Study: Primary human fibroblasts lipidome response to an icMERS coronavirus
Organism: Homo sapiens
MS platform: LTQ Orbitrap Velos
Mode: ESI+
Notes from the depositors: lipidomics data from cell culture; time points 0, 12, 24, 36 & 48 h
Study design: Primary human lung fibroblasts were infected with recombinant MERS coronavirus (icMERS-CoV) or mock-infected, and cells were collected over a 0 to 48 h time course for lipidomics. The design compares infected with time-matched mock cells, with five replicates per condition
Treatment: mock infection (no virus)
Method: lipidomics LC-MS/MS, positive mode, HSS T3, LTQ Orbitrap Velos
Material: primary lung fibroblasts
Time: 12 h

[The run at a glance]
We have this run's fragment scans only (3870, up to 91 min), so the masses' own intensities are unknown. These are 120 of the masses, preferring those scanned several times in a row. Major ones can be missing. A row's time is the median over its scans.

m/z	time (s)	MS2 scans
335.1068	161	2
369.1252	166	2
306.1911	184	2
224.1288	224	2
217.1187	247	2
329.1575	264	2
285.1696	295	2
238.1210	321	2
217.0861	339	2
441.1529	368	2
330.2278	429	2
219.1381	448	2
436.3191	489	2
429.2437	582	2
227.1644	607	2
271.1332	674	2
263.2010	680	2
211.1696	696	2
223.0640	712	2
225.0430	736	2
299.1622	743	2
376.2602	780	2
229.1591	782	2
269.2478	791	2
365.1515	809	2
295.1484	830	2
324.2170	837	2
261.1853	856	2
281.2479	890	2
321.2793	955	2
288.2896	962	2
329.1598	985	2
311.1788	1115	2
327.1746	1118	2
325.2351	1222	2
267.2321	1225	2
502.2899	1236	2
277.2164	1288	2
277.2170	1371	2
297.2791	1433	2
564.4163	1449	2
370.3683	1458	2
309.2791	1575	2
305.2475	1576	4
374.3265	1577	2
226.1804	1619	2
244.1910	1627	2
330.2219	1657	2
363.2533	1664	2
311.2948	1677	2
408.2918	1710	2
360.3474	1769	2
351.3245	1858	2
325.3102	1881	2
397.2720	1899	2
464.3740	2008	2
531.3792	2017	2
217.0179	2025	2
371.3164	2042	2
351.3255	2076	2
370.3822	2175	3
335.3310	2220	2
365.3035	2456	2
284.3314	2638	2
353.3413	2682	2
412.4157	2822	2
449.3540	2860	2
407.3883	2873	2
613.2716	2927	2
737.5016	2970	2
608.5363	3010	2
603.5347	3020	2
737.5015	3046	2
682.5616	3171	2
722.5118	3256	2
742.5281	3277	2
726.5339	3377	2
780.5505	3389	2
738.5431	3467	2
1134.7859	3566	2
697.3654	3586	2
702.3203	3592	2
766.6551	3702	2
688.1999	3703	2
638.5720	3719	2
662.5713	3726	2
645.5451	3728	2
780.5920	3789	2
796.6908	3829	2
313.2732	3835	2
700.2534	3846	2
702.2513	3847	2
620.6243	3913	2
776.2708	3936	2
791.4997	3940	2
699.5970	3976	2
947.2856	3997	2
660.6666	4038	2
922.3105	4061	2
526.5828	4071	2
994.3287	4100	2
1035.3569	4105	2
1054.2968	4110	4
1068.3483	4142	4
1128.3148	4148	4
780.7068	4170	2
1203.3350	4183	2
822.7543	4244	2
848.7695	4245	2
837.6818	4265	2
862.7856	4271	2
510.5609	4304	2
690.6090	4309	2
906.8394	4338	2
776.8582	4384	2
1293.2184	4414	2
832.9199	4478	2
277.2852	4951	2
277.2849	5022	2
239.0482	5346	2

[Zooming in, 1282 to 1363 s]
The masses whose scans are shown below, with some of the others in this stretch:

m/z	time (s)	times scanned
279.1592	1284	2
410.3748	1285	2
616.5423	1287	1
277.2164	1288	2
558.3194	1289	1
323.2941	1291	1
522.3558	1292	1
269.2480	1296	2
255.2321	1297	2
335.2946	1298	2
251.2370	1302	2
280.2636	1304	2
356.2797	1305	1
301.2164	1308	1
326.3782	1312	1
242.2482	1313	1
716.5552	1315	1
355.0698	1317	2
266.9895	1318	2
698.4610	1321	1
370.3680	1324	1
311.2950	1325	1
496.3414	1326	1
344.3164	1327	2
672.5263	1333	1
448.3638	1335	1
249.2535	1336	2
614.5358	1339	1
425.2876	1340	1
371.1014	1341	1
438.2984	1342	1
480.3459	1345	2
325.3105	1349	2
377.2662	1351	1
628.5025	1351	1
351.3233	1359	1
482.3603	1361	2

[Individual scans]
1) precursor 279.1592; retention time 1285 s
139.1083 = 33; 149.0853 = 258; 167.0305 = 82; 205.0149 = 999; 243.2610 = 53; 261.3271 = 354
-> The ion is C16H23O4+. This scan alone may not settle the call. Some main peaks are unassigned, so the spectrum may be mixed.

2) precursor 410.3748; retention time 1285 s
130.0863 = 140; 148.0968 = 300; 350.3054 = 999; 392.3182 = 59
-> By mass alone: 148.0968 C6H14NO3+, 130.0863 C6H12NO2+. Ranked ion formulas (unconfirmed): C24H48N3O2+ 0.09.

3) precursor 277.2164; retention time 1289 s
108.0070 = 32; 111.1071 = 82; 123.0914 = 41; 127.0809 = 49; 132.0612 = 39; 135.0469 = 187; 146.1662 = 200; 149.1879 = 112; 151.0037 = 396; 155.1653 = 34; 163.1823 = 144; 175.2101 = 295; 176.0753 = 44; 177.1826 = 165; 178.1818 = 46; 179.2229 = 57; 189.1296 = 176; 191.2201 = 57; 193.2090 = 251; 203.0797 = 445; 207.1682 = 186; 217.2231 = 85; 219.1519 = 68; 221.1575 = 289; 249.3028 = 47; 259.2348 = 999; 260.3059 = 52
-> The ion is C18H29O2+. This scan alone may not settle the call. Some main peaks are unassigned, so the spectrum may be mixed.

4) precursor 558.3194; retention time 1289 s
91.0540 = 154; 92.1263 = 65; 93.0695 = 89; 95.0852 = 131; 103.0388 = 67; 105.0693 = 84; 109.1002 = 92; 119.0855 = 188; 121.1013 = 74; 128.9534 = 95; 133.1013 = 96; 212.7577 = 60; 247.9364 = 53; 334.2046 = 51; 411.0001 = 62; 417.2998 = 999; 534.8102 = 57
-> The ion is C28H49NO8P+.

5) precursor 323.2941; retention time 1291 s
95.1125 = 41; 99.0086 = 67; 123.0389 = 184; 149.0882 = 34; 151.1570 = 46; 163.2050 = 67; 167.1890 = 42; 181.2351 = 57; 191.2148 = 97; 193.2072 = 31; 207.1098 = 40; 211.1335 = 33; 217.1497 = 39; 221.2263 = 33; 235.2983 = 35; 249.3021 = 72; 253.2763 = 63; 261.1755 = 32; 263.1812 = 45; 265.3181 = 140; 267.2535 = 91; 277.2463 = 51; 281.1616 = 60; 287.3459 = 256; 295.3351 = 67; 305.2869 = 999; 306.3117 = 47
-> The ion is C21H39O2+. This scan alone may not settle the call.

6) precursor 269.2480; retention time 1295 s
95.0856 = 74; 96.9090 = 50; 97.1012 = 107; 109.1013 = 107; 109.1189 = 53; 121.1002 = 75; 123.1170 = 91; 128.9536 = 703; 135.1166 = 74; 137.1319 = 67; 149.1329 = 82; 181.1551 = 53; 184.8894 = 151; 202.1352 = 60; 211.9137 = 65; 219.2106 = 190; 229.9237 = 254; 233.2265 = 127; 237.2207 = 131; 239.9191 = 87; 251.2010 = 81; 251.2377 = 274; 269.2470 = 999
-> Mass differences fit H2O to 251.2377, CH4O to 237.2207, 2 H2O to 233.2265. Likely formula C17H32O2 ([M+H]+, ion C17H33O2+).

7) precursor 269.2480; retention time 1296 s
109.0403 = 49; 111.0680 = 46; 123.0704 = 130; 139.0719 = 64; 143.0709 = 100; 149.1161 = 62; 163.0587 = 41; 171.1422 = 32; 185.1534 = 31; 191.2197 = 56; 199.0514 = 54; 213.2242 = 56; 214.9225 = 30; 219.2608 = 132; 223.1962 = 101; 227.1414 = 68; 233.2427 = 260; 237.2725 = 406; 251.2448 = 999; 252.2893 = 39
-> The ion is C17H33O2+. This scan alone may not settle the call. Some main peaks are unassigned, so the spectrum may be mixed.

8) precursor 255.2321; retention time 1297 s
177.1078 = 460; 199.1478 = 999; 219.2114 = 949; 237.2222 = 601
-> Mass differences fit H2O to 237.2222, 2 H2O to 219.2114. The ion is C16H31O2+.
Chance of each structure for C16H30O2 [M+H]+: 5-Dodecyldihydro-2(3H)-furanone, CCCCCCCCCCCCC1CCC(=O)O1 (26%); not listed (74%)

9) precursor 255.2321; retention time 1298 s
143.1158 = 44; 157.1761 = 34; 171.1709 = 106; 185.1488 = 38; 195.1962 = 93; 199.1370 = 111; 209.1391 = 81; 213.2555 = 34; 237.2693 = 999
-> The ion is C16H31O2+. This scan alone may not settle the call. Some main peaks are unassigned, so the spectrum may be mixed.

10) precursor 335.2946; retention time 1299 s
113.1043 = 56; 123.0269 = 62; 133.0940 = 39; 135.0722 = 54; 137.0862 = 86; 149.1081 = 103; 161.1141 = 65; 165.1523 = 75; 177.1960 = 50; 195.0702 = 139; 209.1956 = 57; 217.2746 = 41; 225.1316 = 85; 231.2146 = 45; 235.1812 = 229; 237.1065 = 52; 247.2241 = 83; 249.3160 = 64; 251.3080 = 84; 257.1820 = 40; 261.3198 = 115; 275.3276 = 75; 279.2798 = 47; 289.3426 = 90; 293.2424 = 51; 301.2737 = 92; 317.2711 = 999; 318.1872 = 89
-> The ion is C22H39O2+. This scan alone may not settle the call. Some main peaks are unassigned, so the spectrum may be mixed.

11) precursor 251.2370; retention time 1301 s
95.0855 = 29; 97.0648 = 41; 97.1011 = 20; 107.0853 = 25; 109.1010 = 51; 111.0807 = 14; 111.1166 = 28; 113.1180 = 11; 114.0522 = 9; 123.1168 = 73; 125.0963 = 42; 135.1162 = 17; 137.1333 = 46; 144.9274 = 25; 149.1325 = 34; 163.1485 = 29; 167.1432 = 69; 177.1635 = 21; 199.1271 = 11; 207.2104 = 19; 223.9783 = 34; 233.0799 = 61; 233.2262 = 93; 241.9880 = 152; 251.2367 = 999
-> Mass differences fit H2O to 233.2262. The ion is C17H31O+.

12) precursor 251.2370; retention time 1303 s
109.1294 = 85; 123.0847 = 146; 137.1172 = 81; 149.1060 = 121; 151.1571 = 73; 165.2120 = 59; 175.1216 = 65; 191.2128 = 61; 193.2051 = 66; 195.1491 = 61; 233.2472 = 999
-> The ion is C17H31O+. This scan alone may not settle the call. Some main peaks are unassigned, so the spectrum may be mixed.

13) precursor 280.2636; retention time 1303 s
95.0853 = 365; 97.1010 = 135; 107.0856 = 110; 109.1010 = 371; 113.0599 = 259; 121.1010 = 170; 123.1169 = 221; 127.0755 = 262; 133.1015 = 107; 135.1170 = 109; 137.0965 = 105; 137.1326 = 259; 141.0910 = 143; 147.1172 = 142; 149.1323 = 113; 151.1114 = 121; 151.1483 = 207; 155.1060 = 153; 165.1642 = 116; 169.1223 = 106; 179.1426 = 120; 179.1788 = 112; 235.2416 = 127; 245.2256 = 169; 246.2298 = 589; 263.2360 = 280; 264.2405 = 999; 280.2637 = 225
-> Mass differences fit NH3 to 263.2360, H2O + NH3 to 245.2256, CH3NO to 235.2416. Tentative composition C18H34NO+.

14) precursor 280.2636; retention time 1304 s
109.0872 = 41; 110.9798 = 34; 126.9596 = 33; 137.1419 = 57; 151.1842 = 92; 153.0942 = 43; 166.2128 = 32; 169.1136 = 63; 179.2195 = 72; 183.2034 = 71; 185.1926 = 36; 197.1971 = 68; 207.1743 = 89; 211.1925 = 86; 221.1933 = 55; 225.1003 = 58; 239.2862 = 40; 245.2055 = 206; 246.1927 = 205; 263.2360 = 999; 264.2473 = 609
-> Mass differences fit NH3 to 263.2360. The ion is C18H34NO+.

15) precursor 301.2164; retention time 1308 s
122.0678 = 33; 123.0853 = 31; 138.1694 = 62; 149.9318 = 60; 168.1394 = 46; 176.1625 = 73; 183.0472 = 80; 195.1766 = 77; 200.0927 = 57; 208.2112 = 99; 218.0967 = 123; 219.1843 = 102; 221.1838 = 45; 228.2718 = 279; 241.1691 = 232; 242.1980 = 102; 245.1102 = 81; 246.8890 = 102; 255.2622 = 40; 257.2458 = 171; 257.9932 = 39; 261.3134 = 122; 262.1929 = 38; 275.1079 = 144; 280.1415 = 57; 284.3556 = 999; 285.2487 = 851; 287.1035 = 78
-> The ion is C20H29O2+. This scan alone may not settle the call. Some main peaks are unassigned, so the spectrum may be mixed.

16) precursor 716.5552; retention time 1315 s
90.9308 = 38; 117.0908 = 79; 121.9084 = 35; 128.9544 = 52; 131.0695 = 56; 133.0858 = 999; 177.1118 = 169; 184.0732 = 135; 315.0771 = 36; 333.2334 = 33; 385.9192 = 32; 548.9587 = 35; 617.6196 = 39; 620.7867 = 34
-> Likely formula C36H74O12 ([M+NH4]+, ion C36H78NO12+).
Chance of each structure for C36H74O12 [M+NH4]+: CCCCCCCCCCCCCCOCCOCCOCCOCCOCCOCCOCCOCCOCCOCCOCCO (52%); not listed (48%)

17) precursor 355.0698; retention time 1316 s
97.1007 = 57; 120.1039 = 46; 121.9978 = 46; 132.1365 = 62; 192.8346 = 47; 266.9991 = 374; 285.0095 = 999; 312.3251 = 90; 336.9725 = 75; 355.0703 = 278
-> Likely siloxane background ion. This scan alone may not settle the call.

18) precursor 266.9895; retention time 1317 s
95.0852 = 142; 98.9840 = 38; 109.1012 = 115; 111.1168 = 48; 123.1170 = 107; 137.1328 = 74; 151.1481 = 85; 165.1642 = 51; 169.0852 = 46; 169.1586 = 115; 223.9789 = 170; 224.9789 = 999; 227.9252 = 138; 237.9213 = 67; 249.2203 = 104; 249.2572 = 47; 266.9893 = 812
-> Likely inorganic or metal-containing ion.

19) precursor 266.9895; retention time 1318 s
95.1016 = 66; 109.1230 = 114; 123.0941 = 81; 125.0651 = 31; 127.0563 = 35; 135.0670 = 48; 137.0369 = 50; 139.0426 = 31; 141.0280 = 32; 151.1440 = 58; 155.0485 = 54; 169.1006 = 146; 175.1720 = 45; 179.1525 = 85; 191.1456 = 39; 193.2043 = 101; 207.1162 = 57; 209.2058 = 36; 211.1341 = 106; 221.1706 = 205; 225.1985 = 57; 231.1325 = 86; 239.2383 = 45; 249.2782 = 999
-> Likely inorganic or metal-containing ion. This scan alone may not settle the call.

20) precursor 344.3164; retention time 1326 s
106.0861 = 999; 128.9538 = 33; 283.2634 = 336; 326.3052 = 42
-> [M+H]+ of C20H41NO3; probably N,N-bis(2-hydroxyethyl)hexadecanamide, CCCCCCCCCCCCCCCC(=O)N(CCO)CCO or a near isomer.

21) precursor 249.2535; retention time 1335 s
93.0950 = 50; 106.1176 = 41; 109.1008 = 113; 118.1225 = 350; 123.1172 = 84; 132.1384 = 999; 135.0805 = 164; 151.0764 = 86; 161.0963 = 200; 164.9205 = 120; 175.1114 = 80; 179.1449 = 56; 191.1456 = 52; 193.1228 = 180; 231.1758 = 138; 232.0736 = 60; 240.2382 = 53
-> By mass alone: 132.1384 C7H18NO+, 118.1225 C6H16NO+.

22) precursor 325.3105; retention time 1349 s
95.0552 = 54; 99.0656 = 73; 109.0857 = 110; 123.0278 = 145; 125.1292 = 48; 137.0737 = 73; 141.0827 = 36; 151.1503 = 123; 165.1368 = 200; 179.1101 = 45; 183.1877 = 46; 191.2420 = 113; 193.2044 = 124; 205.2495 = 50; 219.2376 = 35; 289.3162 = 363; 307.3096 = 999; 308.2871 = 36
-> The ion is C21H41O2+. This scan alone may not settle the call. Some main peaks are unassigned, so the spectrum may be mixed.

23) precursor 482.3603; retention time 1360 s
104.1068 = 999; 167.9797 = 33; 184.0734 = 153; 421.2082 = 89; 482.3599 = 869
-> Likely the lipid LPC O-16:0 (C24H52NO6P, [M+H]+).

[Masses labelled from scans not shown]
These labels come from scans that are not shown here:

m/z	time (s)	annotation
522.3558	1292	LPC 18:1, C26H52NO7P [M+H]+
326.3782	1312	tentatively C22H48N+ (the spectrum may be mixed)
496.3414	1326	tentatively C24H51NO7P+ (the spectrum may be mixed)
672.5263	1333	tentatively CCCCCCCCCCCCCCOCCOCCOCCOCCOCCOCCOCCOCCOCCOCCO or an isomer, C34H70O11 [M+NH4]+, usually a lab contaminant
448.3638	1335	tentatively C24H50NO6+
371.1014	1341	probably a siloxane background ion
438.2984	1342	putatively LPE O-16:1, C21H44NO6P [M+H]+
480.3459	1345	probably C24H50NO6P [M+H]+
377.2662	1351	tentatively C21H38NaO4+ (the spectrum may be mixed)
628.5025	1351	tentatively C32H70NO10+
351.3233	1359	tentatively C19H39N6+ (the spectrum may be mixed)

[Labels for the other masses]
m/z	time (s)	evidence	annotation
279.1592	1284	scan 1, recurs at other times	probably C16H23O4+ (the spectrum may be mixed) (perhaps background, or a peak's tail)
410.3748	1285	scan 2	unassigned
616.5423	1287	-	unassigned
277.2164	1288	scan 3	probably C18H29O2+ (the spectrum may be mixed)
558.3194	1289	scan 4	C28H49NO8P+
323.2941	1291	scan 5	probably C21H39O2+
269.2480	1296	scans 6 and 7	probably C17H32O2 [M+H]+
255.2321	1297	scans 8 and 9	C16H31O2+
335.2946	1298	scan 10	probably C22H39O2+ (the spectrum may be mixed)
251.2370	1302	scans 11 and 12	C17H31O+
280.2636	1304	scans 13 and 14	tentatively C18H34NO+
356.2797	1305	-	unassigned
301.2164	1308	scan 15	probably C20H29O2+ (the spectrum may be mixed)
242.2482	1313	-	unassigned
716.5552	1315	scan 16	probably C36H74O12 [M+NH4]+
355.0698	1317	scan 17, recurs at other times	probably a siloxane background ion (perhaps background, or a peak's tail)
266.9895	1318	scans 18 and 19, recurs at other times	probably an inorganic or metal-containing ion (perhaps background, or a peak's tail)
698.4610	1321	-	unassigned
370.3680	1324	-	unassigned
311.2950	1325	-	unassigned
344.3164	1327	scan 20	likely N,N-bis(2-hydroxyethyl)hexadecanamide or an isomer, C20H41NO3 [M+H]+, usually a lab contaminant
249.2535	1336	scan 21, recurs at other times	unassigned (perhaps background, or a peak's tail)
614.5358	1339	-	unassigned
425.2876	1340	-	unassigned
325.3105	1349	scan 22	probably C21H41O2+ (the spectrum may be mixed)
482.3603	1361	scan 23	likely LPC O-16:0, C24H52NO6P [M+H]+